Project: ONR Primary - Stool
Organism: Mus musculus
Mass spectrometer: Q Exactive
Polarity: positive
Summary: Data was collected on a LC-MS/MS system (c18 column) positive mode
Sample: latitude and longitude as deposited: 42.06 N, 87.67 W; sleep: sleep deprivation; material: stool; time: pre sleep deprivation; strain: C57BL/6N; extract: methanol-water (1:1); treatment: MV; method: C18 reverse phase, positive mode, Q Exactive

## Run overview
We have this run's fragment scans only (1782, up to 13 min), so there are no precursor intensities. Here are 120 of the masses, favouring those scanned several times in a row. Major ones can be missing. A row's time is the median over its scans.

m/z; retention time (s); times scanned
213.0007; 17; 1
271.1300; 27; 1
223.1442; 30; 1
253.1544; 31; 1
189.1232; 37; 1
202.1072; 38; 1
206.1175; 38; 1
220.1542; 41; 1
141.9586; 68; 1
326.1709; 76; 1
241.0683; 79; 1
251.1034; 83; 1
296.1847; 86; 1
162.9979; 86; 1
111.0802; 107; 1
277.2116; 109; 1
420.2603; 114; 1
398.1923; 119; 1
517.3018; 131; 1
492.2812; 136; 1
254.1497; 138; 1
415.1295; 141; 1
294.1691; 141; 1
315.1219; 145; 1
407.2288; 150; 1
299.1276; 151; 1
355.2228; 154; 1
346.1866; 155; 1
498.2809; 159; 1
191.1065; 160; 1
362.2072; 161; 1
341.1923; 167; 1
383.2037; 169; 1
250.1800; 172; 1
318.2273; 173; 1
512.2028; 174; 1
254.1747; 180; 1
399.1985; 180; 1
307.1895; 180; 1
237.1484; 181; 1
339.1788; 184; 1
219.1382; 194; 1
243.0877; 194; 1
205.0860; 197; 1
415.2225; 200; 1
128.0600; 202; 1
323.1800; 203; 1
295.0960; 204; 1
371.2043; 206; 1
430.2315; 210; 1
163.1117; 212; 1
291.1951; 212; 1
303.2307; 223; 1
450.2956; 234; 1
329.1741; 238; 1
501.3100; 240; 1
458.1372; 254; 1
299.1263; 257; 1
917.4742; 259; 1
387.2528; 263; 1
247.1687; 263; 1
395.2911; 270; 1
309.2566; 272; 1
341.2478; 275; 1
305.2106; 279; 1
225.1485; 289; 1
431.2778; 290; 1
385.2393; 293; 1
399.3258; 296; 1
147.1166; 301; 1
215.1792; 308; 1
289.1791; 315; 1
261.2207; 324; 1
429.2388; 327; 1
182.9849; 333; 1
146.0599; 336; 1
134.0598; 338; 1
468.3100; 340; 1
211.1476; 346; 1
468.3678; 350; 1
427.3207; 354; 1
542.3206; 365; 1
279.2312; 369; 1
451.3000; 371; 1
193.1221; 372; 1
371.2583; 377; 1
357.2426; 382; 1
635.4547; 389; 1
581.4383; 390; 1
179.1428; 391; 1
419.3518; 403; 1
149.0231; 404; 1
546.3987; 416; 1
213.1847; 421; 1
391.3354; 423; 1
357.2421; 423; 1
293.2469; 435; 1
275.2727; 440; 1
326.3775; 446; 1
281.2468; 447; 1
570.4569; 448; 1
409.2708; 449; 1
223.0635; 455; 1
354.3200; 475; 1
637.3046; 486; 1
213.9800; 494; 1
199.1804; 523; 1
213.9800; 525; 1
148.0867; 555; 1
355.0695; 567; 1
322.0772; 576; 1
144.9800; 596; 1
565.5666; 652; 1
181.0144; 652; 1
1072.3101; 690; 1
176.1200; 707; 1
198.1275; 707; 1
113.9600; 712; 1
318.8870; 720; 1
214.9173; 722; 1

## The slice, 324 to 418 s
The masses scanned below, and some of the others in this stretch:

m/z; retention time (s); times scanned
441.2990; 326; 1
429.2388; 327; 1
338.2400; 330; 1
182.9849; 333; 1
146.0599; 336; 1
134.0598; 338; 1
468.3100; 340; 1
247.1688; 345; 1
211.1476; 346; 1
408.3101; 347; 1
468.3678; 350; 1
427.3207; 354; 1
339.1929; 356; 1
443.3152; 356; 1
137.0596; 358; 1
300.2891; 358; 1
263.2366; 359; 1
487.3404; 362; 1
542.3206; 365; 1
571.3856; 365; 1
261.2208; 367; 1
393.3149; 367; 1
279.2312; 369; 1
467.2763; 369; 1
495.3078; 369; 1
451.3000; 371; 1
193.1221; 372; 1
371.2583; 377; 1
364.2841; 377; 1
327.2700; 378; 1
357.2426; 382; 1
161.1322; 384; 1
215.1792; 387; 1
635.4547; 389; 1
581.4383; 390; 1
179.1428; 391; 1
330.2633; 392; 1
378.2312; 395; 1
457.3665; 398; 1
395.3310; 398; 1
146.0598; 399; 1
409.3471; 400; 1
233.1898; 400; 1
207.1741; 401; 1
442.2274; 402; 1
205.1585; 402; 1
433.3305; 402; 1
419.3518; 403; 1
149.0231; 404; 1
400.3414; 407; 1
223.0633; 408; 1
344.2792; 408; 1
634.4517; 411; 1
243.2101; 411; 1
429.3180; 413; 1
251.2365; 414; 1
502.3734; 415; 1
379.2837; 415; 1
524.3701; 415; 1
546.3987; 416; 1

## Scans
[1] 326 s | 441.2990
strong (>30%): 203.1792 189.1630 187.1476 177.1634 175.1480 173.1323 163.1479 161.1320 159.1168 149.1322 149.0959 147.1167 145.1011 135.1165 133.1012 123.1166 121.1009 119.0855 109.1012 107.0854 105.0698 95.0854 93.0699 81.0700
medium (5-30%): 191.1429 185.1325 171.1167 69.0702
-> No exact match. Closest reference: 3-O-acetyl-11-hydroxy-beta-boswellic acid, CC(=O)OC1CCC2(C)C(CCC3(C)C2C(O)C=C2C4C(C)C(C)CCC4(C)CCC23C)C1(C)C(=O)O ([M+H-H2O]+ 497.3625), shifted by -56.0626 (-C4H8). 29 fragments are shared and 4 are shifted. That gives C28H41O4+. The link is tentative.
Peak formulas, by exact mass:
  203.1792 = C15H23+
  189.1630 = C14H21+
  187.1476 = C14H19+
  185.1325 = C14H17+
  175.1480 = C13H19+
  173.1323 = C13H17+
  171.1167 = C13H15+
  163.1479 = C12H19+
  161.1320 = C12H17+
  159.1168 = C12H15+
  149.1322 = C11H17+
  147.1167 = C11H15+
  145.1011 = C11H13+
  135.1165 = C10H15+
  133.1012 = C10H13+
  123.1166 = C9H15+
  121.1009 = C9H13+
  119.0855 = C9H11+
  109.1012 = C8H13+
  107.0854 = C8H11+
  105.0698 = C8H9+
  95.0854 = C7H11+
  93.0699 = C7H9+
  81.0700 = C6H9+
  69.0702 = C5H9+

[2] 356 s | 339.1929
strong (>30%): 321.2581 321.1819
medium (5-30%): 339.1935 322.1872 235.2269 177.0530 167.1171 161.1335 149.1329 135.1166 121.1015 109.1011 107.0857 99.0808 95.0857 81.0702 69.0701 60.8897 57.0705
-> C20H28NaO3+; most likely C20H28O3 as [M+Na]+. No structure assigned. (p = 0.97).
Peak formulas, by exact mass:
  339.1935 = precursor
  321.1819 = C20H26NaO2+
  177.0530 = C8H10NaO3+
  149.1329 = C11H17+
  135.1166 = C10H15+
  121.1015 = C9H13+
  109.1011 = C8H13+
  107.0857 = C8H11+
  99.0808 = C6H11O+
  95.0857 = C7H11+
  81.0702 = C6H9+
  69.0701 = C5H9+
  57.0705 = C4H9+
Candidates for C20H28O3 [M+Na]+, with the chance of each:
  18-hydroxyretinoate, CC(C=CC1=C(CO)CCCC1(C)C)=CC=CC(C)=CC(=O)O: 0.26
  CC(C)c1ccc2c(c1)C(O)CC1C(C)(C(=O)O)CCCC21C: 0.04
  not listed: 0.70

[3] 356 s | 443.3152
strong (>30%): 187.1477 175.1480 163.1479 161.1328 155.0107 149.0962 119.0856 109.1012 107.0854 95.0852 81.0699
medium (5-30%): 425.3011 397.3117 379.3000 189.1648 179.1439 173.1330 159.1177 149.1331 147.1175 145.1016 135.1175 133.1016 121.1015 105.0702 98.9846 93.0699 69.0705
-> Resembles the [M+H]+ spectrum of Platanic acid (CC(=O)C1CCC2(C(=O)O)CCC3(C)C(CCC4C5(C)CCC(O)C(C)(C)C5CCC43C)C12, m/z 459.3469); the precursor differs by -CH4. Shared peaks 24, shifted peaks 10. Ion C28H43O4+, neutral C28H42O4. Treat the relationship as a lead only.
Peak formulas, by exact mass:
  397.3117 = C27H41O2+
  379.3000 = C27H39O+
  187.1477 = C14H19+
  175.1480 = C13H19+
  173.1330 = C13H17+
  163.1479 = C12H19+
  161.1328 = C12H17+
  159.1177 = C12H15+
  149.1331 = C11H17+
  147.1175 = C11H15+
  145.1016 = C11H13+
  135.1175 = C10H15+
  133.1016 = C10H13+
  121.1015 = C9H13+
  119.0856 = C9H11+
  109.1012 = C8H13+
  107.0854 = C8H11+
  105.0702 = C8H9+
  95.0852 = C7H11+
  93.0699 = C7H9+
  81.0699 = C6H9+

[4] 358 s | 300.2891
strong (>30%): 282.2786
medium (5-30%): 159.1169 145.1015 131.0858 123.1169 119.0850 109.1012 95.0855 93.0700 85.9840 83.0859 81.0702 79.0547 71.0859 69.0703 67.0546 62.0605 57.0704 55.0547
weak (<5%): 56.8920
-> Composition C18H38NO2+; not identified further. (p = 0.99).
Peak formulas, by exact mass:
  282.2786 = C18H36NO+
  123.1169 = C9H15+
  119.0850 = C9H11+
  109.1012 = C8H13+
  95.0855 = C7H11+
  93.0700 = C7H9+
  83.0859 = C6H11+
  81.0702 = C6H9+
  79.0547 = C6H7+
  71.0859 = C5H11+
  69.0703 = C5H9+
  67.0546 = C5H7+
  62.0605 = C2H8NO+
  57.0704 = C4H9+
  55.0547 = C4H7+

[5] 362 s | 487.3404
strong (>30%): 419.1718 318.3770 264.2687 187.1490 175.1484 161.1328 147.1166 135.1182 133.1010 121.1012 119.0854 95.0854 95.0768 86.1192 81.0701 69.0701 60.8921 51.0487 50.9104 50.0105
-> Composition C30H47O5+; not identified further. (p = 0.96).
Peak formulas, by exact mass:
  187.1490 = C14H19+
  175.1484 = C13H19+
  161.1328 = C12H17+
  147.1166 = C11H15+
  133.1010 = C10H13+
  121.1012 = C9H13+
  119.0854 = C9H11+
  95.0854 = C7H11+
  81.0701 = C6H9+
  69.0701 = C5H9+

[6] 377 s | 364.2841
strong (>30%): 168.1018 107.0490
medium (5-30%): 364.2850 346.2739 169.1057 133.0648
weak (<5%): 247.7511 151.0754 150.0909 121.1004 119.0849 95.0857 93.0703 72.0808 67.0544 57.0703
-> C22H38NO3+; most likely C22H37NO3 as [M+H]+. No structure assigned. (p = 0.98). Likely class: Benzene and substituted derivatives.
Peak formulas, by exact mass:
  364.2850 = precursor
  346.2739 = C22H36NO2+
  168.1018 = C9H14NO2+
  133.0648 = C9H9O+
  119.0849 = C9H11+
  107.0490 = C7H7O+
  57.0703 = C4H9+
Candidates for C22H37NO3 [M+H]+, with the chance of each:
  CCCCCCCCCCCCC(=O)NC(CO)Cc1ccc(O)cc1 (in silico): 0.23
  not listed: 0.77

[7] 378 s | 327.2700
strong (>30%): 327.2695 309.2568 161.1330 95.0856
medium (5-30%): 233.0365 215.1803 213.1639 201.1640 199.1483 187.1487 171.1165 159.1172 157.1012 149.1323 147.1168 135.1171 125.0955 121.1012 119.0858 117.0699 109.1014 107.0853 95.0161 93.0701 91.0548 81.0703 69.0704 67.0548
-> Fragments with one fitting formula: 161.1330 C12H17+, 159.1172 C12H15+, 157.1012 C12H13+, 149.1323 C11H17+, 147.1168 C11H15+, 135.1171 C10H15+, 121.1012 C9H13+, 119.0858 C9H11+, 117.0699 C9H9+, 109.1014 C8H13+, 107.0853 C8H11+, 95.0856 C7H11+, 93.0701 C7H9+, 91.0548 C7H7+, 81.0703 C6H9+, 69.0704 C5H9+, 67.0548 C5H7+. Formula: undetermined. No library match.

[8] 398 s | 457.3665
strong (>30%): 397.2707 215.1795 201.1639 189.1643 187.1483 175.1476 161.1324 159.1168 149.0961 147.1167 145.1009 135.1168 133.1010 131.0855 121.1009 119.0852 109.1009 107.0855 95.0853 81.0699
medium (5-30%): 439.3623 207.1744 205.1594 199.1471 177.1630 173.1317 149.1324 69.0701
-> C30H49O3+; most likely C30H48O3 as [M+H]+. No structure assigned. (p = 0.73). Likely class: Prenol lipids.
Peak formulas, by exact mass:
  215.1795 = C16H23+
  207.1744 = C14H23O+
  205.1594 = C14H21O+
  201.1639 = C15H21+
  199.1471 = C15H19+
  189.1643 = C14H21+
  187.1483 = C14H19+
  177.1630 = C13H21+
  175.1476 = C13H19+
  173.1317 = C13H17+
  161.1324 = C12H17+
  159.1168 = C12H15+
  149.1324 = C11H17+
  149.0961 = C10H13O+
  147.1167 = C11H15+
  145.1009 = C11H13+
  135.1168 = C10H15+
  133.1010 = C10H13+
  131.0855 = C10H11+
  121.1009 = C9H13+
  119.0852 = C9H11+
  109.1009 = C8H13+
  107.0855 = C8H11+
  95.0853 = C7H11+
  81.0699 = C6H9+
  69.0701 = C5H9+

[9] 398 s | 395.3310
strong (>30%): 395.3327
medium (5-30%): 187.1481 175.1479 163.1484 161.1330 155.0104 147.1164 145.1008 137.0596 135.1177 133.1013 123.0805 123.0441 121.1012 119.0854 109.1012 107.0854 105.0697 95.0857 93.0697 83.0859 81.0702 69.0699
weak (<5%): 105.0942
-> Tentative composition C28H43O+. A better scan would help confirm this. (p = 0.79).
Peak formulas, by exact mass:
  395.3327 = precursor
  187.1481 = C14H19+
  175.1479 = C13H19+
  163.1484 = C12H19+
  161.1330 = C12H17+
  147.1164 = C11H15+
  145.1008 = C11H13+
  135.1177 = C10H15+
  133.1013 = C10H13+
  123.0805 = C8H11O+
  121.1012 = C9H13+
  119.0854 = C9H11+
  109.1012 = C8H13+
  107.0854 = C8H11+
  105.0697 = C8H9+
  95.0857 = C7H11+
  93.0697 = C7H9+
  83.0859 = C6H11+
  81.0702 = C6H9+
  69.0699 = C5H9+
Candidates, with the chance of each:
  ergosta-5,7,22,24(28)-tetraen-3beta-ol, C=C(C=CC(C)C1CCC2C3=CC=C4CC(O)CCC4(C)C3CCC21C)C(C)C as [M+H]+: 0.21
  C#CC(C)(O)CCC(C)C1CCC2C3CC=C4CC(C)(O)CCC4(C)C3CCC12C as [M+H-H2O]+: 0.05
  not listed: 0.74

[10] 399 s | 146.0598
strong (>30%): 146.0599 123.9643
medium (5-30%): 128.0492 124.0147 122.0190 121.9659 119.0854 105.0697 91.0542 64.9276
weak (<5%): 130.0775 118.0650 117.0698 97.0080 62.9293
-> Composition C9H8NO+; not identified further.

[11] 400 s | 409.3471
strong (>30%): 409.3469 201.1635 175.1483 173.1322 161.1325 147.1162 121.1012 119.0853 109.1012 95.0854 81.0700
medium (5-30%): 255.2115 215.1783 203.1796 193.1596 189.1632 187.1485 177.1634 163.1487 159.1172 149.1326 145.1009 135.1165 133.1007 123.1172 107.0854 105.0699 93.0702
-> Composition C29H45O+; not identified further. A better scan would help confirm this. (p = 0.94).
Peak formulas, by exact mass:
  409.3469 = precursor
  255.2115 = C19H27+
  215.1783 = C16H23+
  203.1796 = C15H23+
  201.1635 = C15H21+
  189.1632 = C14H21+
  187.1485 = C14H19+
  177.1634 = C13H21+
  175.1483 = C13H19+
  173.1322 = C13H17+
  163.1487 = C12H19+
  161.1325 = C12H17+
  159.1172 = C12H15+
  149.1326 = C11H17+
  147.1162 = C11H15+
  145.1009 = C11H13+
  135.1165 = C10H15+
  133.1007 = C10H13+
  123.1172 = C9H15+
  121.1012 = C9H13+
  119.0853 = C9H11+
  109.1012 = C8H13+
  107.0854 = C8H11+
  105.0699 = C8H9+
  95.0854 = C7H11+
  93.0702 = C7H9+
  81.0700 = C6H9+

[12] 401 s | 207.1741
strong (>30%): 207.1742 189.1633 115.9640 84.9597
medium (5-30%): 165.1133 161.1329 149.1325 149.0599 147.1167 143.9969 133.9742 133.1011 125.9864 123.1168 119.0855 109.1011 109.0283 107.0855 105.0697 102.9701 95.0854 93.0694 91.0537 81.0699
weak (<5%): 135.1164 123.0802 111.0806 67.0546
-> Composition C14H23O+; not identified further.

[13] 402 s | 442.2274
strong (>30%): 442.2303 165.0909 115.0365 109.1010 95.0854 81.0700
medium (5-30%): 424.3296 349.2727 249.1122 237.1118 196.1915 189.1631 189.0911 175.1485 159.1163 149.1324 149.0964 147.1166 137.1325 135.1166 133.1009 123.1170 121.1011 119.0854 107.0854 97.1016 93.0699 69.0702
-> Tentative composition C24H34NaO6+. What was isolated is the M+1 isotope of that ion. (p = 0.50)

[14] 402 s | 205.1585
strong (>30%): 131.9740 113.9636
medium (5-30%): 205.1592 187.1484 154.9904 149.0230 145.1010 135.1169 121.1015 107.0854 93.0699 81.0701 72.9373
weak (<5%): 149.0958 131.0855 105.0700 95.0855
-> Composition C14H21O+; not identified further. Much of the strong signal is not assigned to this ion.

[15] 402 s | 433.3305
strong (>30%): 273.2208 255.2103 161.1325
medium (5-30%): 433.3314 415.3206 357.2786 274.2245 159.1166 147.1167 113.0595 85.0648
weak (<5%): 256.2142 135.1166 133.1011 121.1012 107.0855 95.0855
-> [M+H]+ of C27H44O4; a weak lead is Barbourgenin, CC1C2C(CC3C4CCC5CC(O)CCC5(C)C4CCC32C)OC12CCC(CO)CO2 or something close to it. (p = 0.50).
Peak formulas, by exact mass:
  433.3314 = precursor
  415.3206 = C27H43O3+
  357.2786 = C24H37O2+
  273.2208 = C19H29O+
  255.2103 = C19H27+
  161.1325 = C12H17+
  159.1166 = C12H15+
  147.1167 = C11H15+
  113.0595 = C6H9O2+
  85.0648 = C5H9O+

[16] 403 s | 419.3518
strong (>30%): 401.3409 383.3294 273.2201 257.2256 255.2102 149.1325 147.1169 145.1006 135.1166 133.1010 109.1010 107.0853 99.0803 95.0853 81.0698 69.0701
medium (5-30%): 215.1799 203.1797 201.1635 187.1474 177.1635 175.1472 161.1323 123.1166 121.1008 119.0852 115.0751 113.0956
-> Composition C27H47O3+; not identified further. (p = 1.00). Likely class: Steroids and steroid derivatives.
Peak formulas, by exact mass:
  401.3409 = C27H45O2+
  383.3294 = C27H43O+
  273.2201 = C19H29O+
  257.2256 = C19H29+
  215.1799 = C16H23+
  203.1797 = C15H23+
  201.1635 = C15H21+
  187.1474 = C14H19+
  177.1635 = C13H21+
  175.1472 = C13H19+
  161.1323 = C12H17+
  149.1325 = C11H17+
  147.1169 = C11H15+
  145.1006 = C11H13+
  135.1166 = C10H15+
  133.1010 = C10H13+
  123.1166 = C9H15+
  121.1008 = C9H13+
  119.0852 = C9H11+
  115.0751 = C6H11O2+
  113.0956 = C7H13O+
  109.1010 = C8H13+
  107.0853 = C8H11+
  99.0803 = C6H11O+
  95.0853 = C7H11+
  81.0698 = C6H9+
  69.0701 = C5H9+

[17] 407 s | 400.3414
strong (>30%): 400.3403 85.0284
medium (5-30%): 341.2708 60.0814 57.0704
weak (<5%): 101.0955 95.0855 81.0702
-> Level 3: CAR 16:0 | C23H45NO4 | [M+H]+.
Peak formulas, by exact mass:
  400.3403 = precursor
  95.0855 = C7H11+
  85.0284 = C4H5O2+
  81.0702 = C6H9+
  60.0814 = C3H10N+
  57.0704 = C4H9+

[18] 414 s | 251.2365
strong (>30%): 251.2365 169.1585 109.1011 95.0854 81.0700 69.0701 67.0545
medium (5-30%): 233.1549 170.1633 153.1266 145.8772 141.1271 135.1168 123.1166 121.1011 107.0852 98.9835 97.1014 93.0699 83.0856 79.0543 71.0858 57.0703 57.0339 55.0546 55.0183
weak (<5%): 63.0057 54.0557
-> Composition C17H31O+; not identified further. (p = 1.00). Likely class: Organooxygen compounds.
Peak formulas, by exact mass:
  251.2365 = precursor
  169.1585 = C11H21O+
  153.1266 = C10H17O+
  141.1271 = C9H17O+
  135.1168 = C10H15+
  123.1166 = C9H15+
  121.1011 = C9H13+
  109.1011 = C8H13+
  107.0852 = C8H11+
  97.1014 = C7H13+
  95.0854 = C7H11+
  93.0699 = C7H9+
  83.0856 = C6H11+
  81.0700 = C6H9+
  79.0543 = C6H7+
  71.0858 = C5H11+
  69.0701 = C5H9+
  67.0545 = C5H7+
  57.0703 = C4H9+
  57.0339 = C3H5O+
  55.0546 = C4H7+
  55.0183 = C3H3O+

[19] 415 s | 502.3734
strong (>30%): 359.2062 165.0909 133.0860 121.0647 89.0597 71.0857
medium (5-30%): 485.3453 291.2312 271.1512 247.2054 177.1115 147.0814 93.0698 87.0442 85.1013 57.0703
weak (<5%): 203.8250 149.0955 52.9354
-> Composition C27H52NO7+; not identified further. (p = 1.00). Likely class: Benzene and substituted derivatives.
Peak formulas, by exact mass:
  485.3453 = C27H49O7+
  359.2062 = C18H31O7+
  247.2054 = C17H27O+
  165.0909 = C10H13O2+
  149.0955 = C10H13O+
  121.0647 = C8H9O+
  93.0698 = C7H9+
  87.0442 = C4H7O2+
  85.1013 = C6H13+
  71.0857 = C5H11+
  57.0703 = C4H9+

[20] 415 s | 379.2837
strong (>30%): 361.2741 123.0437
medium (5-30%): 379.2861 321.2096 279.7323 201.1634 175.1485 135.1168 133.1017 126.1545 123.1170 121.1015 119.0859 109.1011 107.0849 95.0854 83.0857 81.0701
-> Composition C23H39O4+; not identified further. (p = 1.00).
Peak formulas, by exact mass:
  379.2861 = precursor
  361.2741 = C23H37O3+
  201.1634 = C15H21+
  175.1485 = C13H19+
  135.1168 = C10H15+
  133.1017 = C10H13+
  123.1170 = C9H15+
  123.0437 = C7H7O2+
  121.1015 = C9H13+
  119.0859 = C9H11+
  109.1011 = C8H13+
  107.0849 = C8H11+
  95.0854 = C7H11+
  83.0857 = C6H11+
  81.0701 = C6H9+

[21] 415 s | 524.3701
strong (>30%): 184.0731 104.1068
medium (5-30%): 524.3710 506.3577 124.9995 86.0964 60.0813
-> Fragments are those of a lysophosphatidylcholine. Mass fits LPC 18:0, C26H54NO7P, as [M+H]+.
Peak formulas, by exact mass:
  524.3710 = precursor
  184.0731 = C5H15NO4P+
  124.9995 = C2H6O4P+
  104.1068 = C5H14NO+
  86.0964 = C5H12N+
  60.0813 = C3H10N+

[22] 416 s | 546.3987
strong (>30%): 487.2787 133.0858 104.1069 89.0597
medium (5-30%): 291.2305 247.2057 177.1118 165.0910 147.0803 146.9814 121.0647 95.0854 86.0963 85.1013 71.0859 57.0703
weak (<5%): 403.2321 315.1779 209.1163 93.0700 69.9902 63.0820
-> Composition C29H56NO8+; not identified further. (p = 1.00).
Peak formulas, by exact mass:
  403.2321 = C20H35O8+
  291.2305 = C19H31O2+
  247.2057 = C17H27O+
  209.1163 = C12H17O3+
  165.0910 = C10H13O2+
  147.0803 = C10H11O+
  121.0647 = C8H9O+
  95.0854 = C7H11+
  85.1013 = C6H13+
  71.0859 = C5H11+
  57.0703 = C4H9+

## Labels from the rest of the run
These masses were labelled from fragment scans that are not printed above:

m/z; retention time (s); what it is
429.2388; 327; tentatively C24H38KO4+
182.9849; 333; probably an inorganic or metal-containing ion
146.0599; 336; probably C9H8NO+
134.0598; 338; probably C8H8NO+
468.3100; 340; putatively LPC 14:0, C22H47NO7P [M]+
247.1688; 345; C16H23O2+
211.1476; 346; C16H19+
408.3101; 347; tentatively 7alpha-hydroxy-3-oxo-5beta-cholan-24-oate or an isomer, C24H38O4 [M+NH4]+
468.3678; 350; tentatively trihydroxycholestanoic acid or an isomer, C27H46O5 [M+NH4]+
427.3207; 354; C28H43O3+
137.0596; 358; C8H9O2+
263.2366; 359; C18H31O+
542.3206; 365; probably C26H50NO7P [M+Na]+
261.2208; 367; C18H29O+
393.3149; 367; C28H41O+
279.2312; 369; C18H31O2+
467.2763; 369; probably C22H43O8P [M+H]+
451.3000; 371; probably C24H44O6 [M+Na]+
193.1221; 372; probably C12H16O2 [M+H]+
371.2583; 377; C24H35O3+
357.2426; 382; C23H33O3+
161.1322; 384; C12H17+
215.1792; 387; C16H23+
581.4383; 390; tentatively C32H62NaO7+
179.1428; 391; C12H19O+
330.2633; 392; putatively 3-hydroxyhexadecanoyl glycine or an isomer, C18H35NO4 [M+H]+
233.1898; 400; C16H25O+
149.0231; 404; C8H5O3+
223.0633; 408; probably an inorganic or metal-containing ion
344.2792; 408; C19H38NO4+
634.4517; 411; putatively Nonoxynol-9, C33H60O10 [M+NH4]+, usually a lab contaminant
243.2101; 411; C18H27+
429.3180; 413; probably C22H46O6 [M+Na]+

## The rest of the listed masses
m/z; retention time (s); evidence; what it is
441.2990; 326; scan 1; C28H41O4+
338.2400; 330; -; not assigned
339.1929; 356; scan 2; probably C20H28O3 [M+Na]+
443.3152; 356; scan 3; probably C28H42O4 [M+H]+
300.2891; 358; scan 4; C18H38NO2+
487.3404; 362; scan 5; C30H47O5+
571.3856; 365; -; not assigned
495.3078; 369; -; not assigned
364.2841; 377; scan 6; probably C22H37NO3 [M+H]+
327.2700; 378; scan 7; not assigned
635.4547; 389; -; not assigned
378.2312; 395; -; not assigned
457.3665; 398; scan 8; probably C30H48O3 [M+H]+
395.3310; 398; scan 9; tentatively C28H43O+
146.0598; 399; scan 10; probably C9H8NO+
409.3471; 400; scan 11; probably C29H45O+
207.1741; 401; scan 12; probably C14H23O+
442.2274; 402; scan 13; perhaps an isotope peak of C24H34NaO6+
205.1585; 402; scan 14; probably C14H21O+ (the spectrum may be mixed)
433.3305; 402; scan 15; tentatively Barbourgenin or an isomer, C27H44O4 [M+H]+
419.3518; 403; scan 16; C27H47O3+
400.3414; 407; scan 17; CAR 16:0, C23H45NO4 [M+H]+
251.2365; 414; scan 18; C17H31O+
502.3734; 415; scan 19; C27H52NO7+, in a PEG-type series, so probably a contaminant
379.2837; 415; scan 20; C23H39O4+
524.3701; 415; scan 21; LPC 18:0, C26H54NO7P [M+H]+
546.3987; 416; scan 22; C29H56NO8+, in a PEG-type series, so probably a contaminant